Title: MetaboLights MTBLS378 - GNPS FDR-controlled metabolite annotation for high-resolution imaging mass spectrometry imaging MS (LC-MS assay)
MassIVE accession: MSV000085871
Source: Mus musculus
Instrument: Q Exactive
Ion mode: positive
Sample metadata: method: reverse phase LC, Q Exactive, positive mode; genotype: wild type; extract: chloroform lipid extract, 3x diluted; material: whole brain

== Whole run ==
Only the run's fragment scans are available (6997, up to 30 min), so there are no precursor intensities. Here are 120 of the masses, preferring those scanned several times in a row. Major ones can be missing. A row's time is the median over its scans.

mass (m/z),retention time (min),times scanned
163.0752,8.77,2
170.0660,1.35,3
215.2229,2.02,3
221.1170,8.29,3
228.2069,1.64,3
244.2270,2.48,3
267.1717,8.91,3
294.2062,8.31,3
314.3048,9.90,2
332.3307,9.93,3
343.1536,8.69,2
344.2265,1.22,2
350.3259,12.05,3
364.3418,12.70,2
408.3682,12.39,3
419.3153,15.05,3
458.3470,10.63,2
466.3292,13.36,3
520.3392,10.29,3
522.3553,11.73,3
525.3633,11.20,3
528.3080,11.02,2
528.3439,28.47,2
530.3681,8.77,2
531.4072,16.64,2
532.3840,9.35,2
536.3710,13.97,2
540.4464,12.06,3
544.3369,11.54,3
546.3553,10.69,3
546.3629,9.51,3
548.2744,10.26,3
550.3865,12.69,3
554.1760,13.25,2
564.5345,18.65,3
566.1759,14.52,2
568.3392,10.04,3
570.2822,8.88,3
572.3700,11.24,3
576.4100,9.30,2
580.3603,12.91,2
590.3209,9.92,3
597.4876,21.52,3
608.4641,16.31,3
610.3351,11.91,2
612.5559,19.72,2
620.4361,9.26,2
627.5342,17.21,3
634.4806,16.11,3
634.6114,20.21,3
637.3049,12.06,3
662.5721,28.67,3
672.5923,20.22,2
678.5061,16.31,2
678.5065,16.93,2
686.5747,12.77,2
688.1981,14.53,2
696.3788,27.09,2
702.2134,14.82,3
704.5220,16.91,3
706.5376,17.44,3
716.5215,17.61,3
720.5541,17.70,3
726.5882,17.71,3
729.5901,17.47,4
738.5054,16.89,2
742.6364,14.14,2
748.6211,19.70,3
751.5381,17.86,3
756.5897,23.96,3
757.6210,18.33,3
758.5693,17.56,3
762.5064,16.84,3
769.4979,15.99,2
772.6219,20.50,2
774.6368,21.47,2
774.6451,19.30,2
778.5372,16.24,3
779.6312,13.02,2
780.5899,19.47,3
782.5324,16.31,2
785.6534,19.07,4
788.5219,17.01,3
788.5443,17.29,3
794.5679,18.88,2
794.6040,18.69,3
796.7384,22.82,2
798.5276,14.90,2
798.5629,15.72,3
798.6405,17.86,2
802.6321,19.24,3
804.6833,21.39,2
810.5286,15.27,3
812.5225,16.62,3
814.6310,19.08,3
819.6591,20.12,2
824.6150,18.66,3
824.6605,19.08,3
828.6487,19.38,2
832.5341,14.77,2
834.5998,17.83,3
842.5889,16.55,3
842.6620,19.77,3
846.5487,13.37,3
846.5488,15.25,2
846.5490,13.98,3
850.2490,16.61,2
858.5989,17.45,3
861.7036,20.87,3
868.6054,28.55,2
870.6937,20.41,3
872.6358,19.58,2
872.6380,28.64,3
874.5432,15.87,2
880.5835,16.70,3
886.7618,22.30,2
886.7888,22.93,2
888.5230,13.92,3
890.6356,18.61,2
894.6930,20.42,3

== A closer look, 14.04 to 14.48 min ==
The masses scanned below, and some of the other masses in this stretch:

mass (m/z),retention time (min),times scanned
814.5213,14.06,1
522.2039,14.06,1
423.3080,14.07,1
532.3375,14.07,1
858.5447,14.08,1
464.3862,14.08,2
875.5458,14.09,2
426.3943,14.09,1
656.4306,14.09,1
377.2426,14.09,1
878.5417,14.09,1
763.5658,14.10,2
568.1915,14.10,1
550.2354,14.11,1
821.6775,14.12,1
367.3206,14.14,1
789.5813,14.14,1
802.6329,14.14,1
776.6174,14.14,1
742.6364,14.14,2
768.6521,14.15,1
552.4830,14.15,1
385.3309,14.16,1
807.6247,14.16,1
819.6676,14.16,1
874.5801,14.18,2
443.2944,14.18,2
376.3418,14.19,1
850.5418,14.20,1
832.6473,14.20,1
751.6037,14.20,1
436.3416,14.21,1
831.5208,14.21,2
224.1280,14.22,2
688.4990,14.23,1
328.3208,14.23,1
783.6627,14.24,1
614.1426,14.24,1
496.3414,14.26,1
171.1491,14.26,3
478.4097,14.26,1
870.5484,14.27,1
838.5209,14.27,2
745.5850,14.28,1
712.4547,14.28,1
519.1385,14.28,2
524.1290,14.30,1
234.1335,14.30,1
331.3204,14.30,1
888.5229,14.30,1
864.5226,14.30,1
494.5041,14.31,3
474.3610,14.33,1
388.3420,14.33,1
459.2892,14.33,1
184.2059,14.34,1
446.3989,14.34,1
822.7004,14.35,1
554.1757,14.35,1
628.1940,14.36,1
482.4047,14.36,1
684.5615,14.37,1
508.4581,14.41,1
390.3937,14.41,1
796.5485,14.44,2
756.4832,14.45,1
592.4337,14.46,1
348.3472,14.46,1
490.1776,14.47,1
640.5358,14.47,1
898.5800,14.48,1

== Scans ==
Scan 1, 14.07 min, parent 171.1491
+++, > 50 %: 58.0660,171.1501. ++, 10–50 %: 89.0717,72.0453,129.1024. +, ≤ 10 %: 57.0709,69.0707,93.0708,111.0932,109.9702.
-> Ion formula C9H19N2O+; adduct and structure open.
Peak assignments: 171.1501 precursor | 129.1024 C6H13N2O+ | 93.0708 C7H9+ | 89.0717 C3H9N2O+ | 72.0453 C3H6NO+ | 69.0707 C5H9+ | 58.0660 C3H8N+ | 57.0709 C4H9+

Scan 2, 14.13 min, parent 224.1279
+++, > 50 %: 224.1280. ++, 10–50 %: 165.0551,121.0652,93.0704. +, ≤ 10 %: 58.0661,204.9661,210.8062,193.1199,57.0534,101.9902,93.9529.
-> Ion formula C12H18NO3+; adduct and structure open.
Peak assignments: 224.1280 precursor | 165.0551 C9H9O3+ | 121.0652 C8H9O+ | 93.0704 C7H9+ | 58.0661 C3H8N+

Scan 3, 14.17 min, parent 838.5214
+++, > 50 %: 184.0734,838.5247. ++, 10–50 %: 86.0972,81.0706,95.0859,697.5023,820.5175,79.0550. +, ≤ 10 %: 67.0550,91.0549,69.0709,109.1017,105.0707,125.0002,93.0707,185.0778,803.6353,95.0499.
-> Low-mass fragments fit 109.1017 C8H13+, 105.0707 C8H9+, 95.0859 C7H11+, 95.0499 C6H7O+, 93.0707 C7H9+, 91.0549 C7H7+, 86.0972 C5H12N+, 81.0706 C6H9+, 79.0550 C6H7+, 67.0550 C5H7+. Formula: undetermined. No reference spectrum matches.

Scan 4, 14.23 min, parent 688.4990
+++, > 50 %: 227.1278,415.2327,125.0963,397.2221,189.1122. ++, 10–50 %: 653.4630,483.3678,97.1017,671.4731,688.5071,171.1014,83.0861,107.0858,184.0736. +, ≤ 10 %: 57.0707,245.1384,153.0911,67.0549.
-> Best ion formula, uncertain: C37H70NO10+.
Peak assignments: 688.5071 precursor | 671.4731 C37H67O10+ | 653.4630 C37H65O9+ | 415.2327 C21H35O8+ | 245.1384 C12H21O5+ | 227.1278 C12H19O4+ | 189.1122 C9H17O4+ | 171.1014 C9H15O3+ | 153.0911 C9H13O2+ | 125.0963 C8H13O+ | 107.0858 C8H11+ | 97.1017 C7H13+ | 83.0861 C6H11+ | 67.0549 C5H7+ | 57.0707 C4H9+

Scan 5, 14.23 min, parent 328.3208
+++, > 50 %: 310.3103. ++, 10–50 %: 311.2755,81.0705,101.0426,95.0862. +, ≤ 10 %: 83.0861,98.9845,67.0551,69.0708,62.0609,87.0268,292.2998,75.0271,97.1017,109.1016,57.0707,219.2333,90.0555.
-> Ion formula C20H42NO2+; adduct and structure open.

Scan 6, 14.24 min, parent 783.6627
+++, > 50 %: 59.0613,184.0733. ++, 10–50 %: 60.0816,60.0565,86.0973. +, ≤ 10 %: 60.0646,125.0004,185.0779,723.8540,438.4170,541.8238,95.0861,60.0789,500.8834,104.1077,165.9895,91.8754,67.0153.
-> Low-mass fragments fit 86.0973 C5H12N+, 60.0816 C3H10N+, 59.0613 C2H7N2+. Formula: undetermined. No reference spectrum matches.

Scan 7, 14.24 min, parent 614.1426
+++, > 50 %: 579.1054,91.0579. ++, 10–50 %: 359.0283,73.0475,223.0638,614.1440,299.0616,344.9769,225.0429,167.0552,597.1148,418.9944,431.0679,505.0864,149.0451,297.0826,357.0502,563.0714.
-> Low-mass fragments fit 149.0451 C5H9O5+. Formula: undetermined. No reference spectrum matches.

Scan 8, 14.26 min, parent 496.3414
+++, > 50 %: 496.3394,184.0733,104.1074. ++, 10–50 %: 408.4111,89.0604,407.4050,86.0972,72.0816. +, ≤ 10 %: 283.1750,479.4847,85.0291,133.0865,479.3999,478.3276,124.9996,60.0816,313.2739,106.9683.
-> lysophosphatidylcholine; LPC 16:0; C24H50NO7P; [M+H]+.
Peak assignments: 496.3394 precursor | 104.1074 C5H14NO+ | 86.0972 C5H12N+ | 72.0816 C4H10N+

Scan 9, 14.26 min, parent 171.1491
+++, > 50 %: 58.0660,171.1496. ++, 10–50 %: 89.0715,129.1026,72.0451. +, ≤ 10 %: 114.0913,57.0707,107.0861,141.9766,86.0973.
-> Ion formula C9H19N2O+; adduct and structure open.
Peak assignments: 171.1496 precursor | 129.1026 C6H13N2O+ | 114.0913 C6H12NO+ | 107.0861 C8H11+ | 89.0715 C3H9N2O+ | 72.0451 C3H6NO+ | 58.0660 C3H8N+ | 57.0707 C4H9+

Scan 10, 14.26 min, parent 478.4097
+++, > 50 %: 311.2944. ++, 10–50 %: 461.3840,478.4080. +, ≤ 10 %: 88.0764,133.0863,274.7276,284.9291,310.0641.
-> Ion formula C26H56NO6+; adduct and structure open. Much of the strong signal is not assigned to this ion.

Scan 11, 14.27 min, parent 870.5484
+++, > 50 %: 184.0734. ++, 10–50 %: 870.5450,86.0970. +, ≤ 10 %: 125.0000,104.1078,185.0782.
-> Best ion formula, uncertain: C46H81NO12P+. Likely class: Glycerophospholipids.
Ranked candidates: 0.15 CCCCCC(O)C=CC1C(=O)CC(O)C1CCCCCCC(=O)OC(COC(=O)CCCCCCCCc1oc(CCC)c(C)c1C)COP(=O)(O)OCC[N+](C)(C)C as [M+H]+ | 0.08 CCCCCC(O)C=CC1C(=O)CC(O)C1CCCCCCC(=O)OCC(COP(=O)(O)OCC[N+](C)(C)C)OC(=O)CCCCCCCCc1oc(CCC)c(C)c1C as [M+H]+ | 0.03 CCC=CCC(C=CC1C2CC(OO2)C1CC=CCCCC(=O)OC(COC(=O)CCCCCCCC=CCCCCCCCC)COP(=O)([O-])OCC[N+](C)(C)C)OO as [M+H]+ | 0.74 other
Peak assignments: 870.5450 precursor | 125.0000 C2H6O4P+ | 86.0970 C5H12N+

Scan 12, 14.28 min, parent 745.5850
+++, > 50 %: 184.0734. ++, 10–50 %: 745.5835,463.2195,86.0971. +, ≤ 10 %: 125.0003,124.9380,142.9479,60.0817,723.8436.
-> Ion C41H82N2O7P+, likely [M+H]+ of C41H81N2O7P; structure open.
Peak assignments: 745.5835 precursor | 125.0003 C2H6O4P+ | 86.0971 C5H12N+

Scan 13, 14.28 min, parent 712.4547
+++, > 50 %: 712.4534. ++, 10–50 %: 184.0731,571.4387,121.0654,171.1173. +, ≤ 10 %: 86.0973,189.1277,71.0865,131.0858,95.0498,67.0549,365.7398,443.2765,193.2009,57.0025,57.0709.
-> Losses from the precursor: C2H8NO4P to 571.4387. Low-mass fragments fit 171.1173 C13H15+, 131.0858 C10H11+, 121.0654 C8H9O+, 95.0498 C6H7O+, 86.0973 C5H12N+, 67.0549 C5H7+. Formula: undetermined. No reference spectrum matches.

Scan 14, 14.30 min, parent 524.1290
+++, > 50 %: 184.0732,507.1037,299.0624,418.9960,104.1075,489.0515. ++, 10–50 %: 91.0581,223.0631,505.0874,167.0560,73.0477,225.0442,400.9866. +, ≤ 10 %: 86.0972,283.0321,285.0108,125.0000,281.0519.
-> Losses from the precursor: NH3 to 507.1037. Low-mass fragments fit 104.1075 C5H14NO+, 86.0972 C5H12N+. Formula: undetermined. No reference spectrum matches.

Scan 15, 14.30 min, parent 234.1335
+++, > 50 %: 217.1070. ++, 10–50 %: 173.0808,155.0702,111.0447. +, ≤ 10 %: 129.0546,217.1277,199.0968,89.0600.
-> Ion formula C10H20NO5+; adduct and structure open.
Peak assignments: 217.1070 C10H17O5+ | 173.0808 C8H13O4+ | 155.0702 C8H11O3+ | 111.0447 C6H7O2+

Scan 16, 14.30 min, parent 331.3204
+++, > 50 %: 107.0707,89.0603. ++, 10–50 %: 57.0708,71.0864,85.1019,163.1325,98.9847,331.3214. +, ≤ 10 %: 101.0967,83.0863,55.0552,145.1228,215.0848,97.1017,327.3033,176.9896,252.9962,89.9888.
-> Ion C20H43O3+, likely [M+H]+ of C20H42O3; structure open. Likely class: Organooxygen compounds.
Ranked candidates for C20H42O3 [M+H]+: 0.49 1-[2-(2-butoxyethoxy)ethoxy]dodecane, CCCCCCCCCCCCOCCOCCOCCCC | 0.09 2-(2-hexadecoxyethoxy)ethanol, CCCCCCCCCCCCCCCCOCCOCCO | 0.42 other
Peak assignments: 331.3214 precursor | 107.0707 C4H11O3+ | 101.0967 C6H13O+ | 85.1019 C6H13+ | 83.0863 C6H11+ | 71.0864 C5H11+ | 57.0708 C4H9+ | 55.0552 C4H7+

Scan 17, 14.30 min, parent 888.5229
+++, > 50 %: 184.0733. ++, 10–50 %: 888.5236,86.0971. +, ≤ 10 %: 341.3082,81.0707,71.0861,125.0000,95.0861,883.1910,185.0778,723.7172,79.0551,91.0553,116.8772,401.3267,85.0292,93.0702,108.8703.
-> Low-mass fragments fit 86.0971 C5H12N+, 81.0707 C6H9+. Formula: undetermined. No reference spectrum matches.

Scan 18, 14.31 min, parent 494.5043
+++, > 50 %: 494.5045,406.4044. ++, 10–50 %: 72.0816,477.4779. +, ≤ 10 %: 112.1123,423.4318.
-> Ion C31H64N3O+, likely [M+H]+ of C31H63N3O; structure open. Likely class: Carboximidic acids and derivatives.
Peak assignments: 494.5045 precursor | 477.4779 C31H61N2O+ | 406.4044 C27H52NO+ | 72.0816 C4H10N+

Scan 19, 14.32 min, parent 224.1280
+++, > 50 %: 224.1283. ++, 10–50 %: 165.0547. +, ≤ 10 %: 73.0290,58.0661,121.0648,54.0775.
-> Ion formula C12H18NO3+; adduct and structure open.
Peak assignments: 224.1283 precursor | 165.0547 C9H9O3+ | 121.0648 C8H9O+ | 73.0290 C3H5O2+ | 58.0661 C3H8N+

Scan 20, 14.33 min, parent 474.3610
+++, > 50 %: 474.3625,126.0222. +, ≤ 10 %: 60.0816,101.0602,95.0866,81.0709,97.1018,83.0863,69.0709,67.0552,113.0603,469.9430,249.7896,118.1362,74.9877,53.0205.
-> Likely the lipid FA 24:1 amide of taurine (C26H51NO4S, [M+H]+).
Peak assignments: 474.3625 precursor | 126.0222 C2H8NO3S+ | 113.0603 C6H9O2+ | 101.0602 C5H9O2+ | 97.1018 C7H13+ | 95.0866 C7H11+ | 83.0863 C6H11+ | 81.0709 C6H9+ | 69.0709 C5H9+ | 67.0552 C5H7+ | 60.0816 C3H10N+

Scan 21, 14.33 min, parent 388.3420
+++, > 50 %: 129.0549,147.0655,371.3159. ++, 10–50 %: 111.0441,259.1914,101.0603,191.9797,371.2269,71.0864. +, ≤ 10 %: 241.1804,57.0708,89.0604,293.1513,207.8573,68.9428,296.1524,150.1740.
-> Ion formula C22H46NO4+; adduct and structure open. Likely class: Fatty Acyls.
Peak assignments: 371.3159 C22H43O4+ | 259.1914 C14H27O4+ | 147.0655 C6H11O4+ | 129.0549 C6H9O3+ | 111.0441 C6H7O2+ | 101.0603 C5H9O2+ | 71.0864 C5H11+ | 57.0708 C4H9+

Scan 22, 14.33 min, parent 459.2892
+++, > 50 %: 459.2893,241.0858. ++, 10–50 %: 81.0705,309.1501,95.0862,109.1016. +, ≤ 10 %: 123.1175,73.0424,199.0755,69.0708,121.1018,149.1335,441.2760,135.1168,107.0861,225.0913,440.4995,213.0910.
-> Best ion formula, uncertain: C31H39O3+.
Peak assignments: 459.2893 precursor | 309.1501 C20H21O3+ | 225.0913 C15H13O2+ | 213.0910 C14H13O2+ | 199.0755 C13H11O2+ | 149.1335 C11H17+ | 135.1168 C10H15+ | 123.1175 C9H15+ | 121.1018 C9H13+ | 109.1016 C8H13+ | 107.0861 C8H11+ | 95.0862 C7H11+ | 81.0705 C6H9+ | 69.0708 C5H9+

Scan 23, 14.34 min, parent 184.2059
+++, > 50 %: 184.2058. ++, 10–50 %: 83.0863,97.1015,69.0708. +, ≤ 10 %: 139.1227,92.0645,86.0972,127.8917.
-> Ion C12H26N+, likely [M+H]+ of C12H25N; structure open.
Ranked candidates for C12H25N [M+H]+: 0.14 cyclododecanamine, NC1CCCCCCCCCCC1 | 0.86 other
Peak assignments: 184.2058 precursor | 97.1015 C7H13+ | 86.0972 C5H12N+ | 83.0863 C6H11+ | 69.0708 C5H9+

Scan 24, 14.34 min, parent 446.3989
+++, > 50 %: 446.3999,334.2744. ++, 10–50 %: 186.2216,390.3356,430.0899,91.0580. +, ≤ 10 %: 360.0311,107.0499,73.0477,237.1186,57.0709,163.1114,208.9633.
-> Ion C29H52NO2+, likely [M+H]+ of C29H51NO2; structure open.
Peak assignments: 446.3999 precursor | 334.2744 C21H36NO2+ | 186.2216 C12H28N+

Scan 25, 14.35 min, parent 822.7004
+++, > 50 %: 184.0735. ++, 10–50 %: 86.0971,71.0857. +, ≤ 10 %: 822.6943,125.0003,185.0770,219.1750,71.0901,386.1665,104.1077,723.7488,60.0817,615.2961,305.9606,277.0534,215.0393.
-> Low-mass fragments fit 86.0971 C5H12N+, 71.0857 C5H11+. Formula: undetermined. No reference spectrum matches.

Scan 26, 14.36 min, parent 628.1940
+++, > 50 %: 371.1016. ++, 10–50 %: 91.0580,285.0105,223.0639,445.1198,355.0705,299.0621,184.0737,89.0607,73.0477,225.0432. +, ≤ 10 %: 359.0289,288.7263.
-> Reads as siloxane background ion.

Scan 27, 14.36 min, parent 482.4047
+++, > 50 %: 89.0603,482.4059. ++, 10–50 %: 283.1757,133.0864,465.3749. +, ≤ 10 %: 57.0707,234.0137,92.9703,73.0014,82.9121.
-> Ion C25H56NO7+, likely [M+NH4]+ of C25H52O7; structure open. Likely class: Organooxygen compounds.
Ranked candidates for C25H52O7 [M+NH4]+: 0.28 CCCCCCCCCCCCCOCCOCCOCCOCCOCCOCCO | 0.06 CCCCCCCCCCCC(C)OCCOCCOCCOCCOCCOCCO (in silico) | 0.66 other
Peak assignments: 482.4059 precursor | 283.1757 C12H27O7+ | 57.0707 C4H9+

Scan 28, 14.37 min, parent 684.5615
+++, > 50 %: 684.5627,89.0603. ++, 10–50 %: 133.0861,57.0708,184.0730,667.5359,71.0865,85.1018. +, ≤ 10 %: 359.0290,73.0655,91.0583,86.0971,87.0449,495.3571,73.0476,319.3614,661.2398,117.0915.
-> Tentatively CCCCCCCCCCCCCCCCCCOCCOCCOCCOCCOCCOCCOCCOCCOCCO or a related isomer (C36H74O10, [M+NH4]+). Likely class: Organooxygen compounds.
Peak assignments: 684.5627 precursor | 667.5359 C36H75O10+ | 87.0449 C4H7O2+ | 85.1018 C6H13+ | 73.0655 C4H9O+ | 71.0865 C5H11+ | 57.0708 C4H9+

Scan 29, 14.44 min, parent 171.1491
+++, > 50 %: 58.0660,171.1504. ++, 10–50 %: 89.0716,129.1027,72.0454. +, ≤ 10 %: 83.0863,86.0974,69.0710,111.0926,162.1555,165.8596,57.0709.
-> Ion formula C9H19N2O+; adduct and structure open.
Peak assignments: 171.1504 precursor | 129.1027 C6H13N2O+ | 111.0926 C6H11N2+ | 89.0716 C3H9N2O+ | 86.0974 C5H12N+ | 83.0863 C6H11+ | 72.0454 C3H6NO+ | 69.0710 C5H9+ | 58.0660 C3H8N+

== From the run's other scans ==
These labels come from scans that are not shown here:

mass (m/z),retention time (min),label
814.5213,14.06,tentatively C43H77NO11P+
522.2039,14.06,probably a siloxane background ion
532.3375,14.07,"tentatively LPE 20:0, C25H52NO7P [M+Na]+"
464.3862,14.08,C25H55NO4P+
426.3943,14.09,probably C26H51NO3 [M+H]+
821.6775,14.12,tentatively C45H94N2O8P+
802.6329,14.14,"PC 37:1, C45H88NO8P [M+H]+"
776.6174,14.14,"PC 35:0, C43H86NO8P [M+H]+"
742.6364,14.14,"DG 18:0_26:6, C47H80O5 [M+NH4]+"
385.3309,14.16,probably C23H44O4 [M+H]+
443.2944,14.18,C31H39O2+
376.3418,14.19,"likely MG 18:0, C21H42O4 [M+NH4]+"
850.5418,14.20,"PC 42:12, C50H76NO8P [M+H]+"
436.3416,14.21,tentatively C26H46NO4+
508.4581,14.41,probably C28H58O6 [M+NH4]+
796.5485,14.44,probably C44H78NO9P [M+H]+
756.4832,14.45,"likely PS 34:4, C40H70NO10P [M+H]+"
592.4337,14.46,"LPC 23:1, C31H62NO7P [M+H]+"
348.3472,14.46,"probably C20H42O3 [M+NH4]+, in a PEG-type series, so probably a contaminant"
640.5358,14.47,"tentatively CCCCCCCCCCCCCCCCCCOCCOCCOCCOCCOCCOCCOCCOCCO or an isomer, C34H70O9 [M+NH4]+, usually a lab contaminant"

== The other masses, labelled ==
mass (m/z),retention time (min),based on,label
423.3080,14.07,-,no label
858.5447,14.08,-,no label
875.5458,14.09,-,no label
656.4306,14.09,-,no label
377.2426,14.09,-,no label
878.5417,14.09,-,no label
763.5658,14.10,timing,probably [M+K]+ of the molecule that gives 742.6364 (DG 18:0_26:6)
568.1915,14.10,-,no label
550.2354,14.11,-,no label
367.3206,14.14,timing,probably [M+H-H2O]+ of the molecule that gives 385.3309 (C23H44O4)
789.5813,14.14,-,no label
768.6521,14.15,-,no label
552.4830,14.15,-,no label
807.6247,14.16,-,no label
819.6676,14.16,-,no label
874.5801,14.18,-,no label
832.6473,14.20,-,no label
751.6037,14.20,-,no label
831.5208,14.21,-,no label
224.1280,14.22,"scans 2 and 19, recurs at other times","C12H18NO3+ (perhaps background, or a peak's tail)"
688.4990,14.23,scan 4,tentatively C37H70NO10+
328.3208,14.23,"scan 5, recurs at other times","probably C20H42NO2+ (perhaps background, or a peak's tail)"
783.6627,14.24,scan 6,no label
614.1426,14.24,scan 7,no label
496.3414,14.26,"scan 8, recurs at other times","LPC 16:0, C24H50NO7P [M+H]+ (perhaps background, or a peak's tail)"
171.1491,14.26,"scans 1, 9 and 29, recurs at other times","C9H19N2O+ (perhaps background, or a peak's tail)"
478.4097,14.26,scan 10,probably C26H56NO6+ (the spectrum may be mixed)
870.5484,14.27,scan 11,tentatively C46H81NO12P+
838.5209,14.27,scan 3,no label
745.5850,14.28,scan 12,probably C41H81N2O7P [M+H]+
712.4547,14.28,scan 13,no label
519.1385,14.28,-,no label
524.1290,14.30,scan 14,no label
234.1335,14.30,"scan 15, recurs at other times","C10H20NO5+ (perhaps background, or a peak's tail)"
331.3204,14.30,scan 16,probably C20H42O3 [M+H]+
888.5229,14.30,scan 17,no label
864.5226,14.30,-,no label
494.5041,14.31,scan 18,probably C31H63N3O [M+H]+
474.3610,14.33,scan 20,"likely FA 24:1 amide of taurine, C26H51NO4S [M+H]+"
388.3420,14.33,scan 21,C22H46NO4+
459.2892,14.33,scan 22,tentatively C31H39O3+
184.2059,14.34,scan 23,probably C12H25N [M+H]+
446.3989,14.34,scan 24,probably C29H51NO2 [M+H]+
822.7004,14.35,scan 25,no label
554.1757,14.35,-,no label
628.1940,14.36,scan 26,probably a siloxane background ion
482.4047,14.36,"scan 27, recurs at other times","probably C25H52O7 [M+NH4]+ (perhaps background, or a peak's tail)"
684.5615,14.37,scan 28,"tentatively CCCCCCCCCCCCCCCCCCOCCOCCOCCOCCOCCOCCOCCOCCOCCO or an isomer, C36H74O10 [M+NH4]+, usually a lab contaminant"
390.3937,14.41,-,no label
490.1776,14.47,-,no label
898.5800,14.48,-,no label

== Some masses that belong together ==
- At 14.14 min, 2 masses probably come from one molecule, DG 18:0_26:6 (C47H80O5): 742.6364 [M+NH4]+ and 763.5658 [M+K]+.
- At 14.16 min, 2 masses probably come from one molecule, C23H44O4: 385.3309 [M+H]+ and 367.3206 [M+H-H2O]+.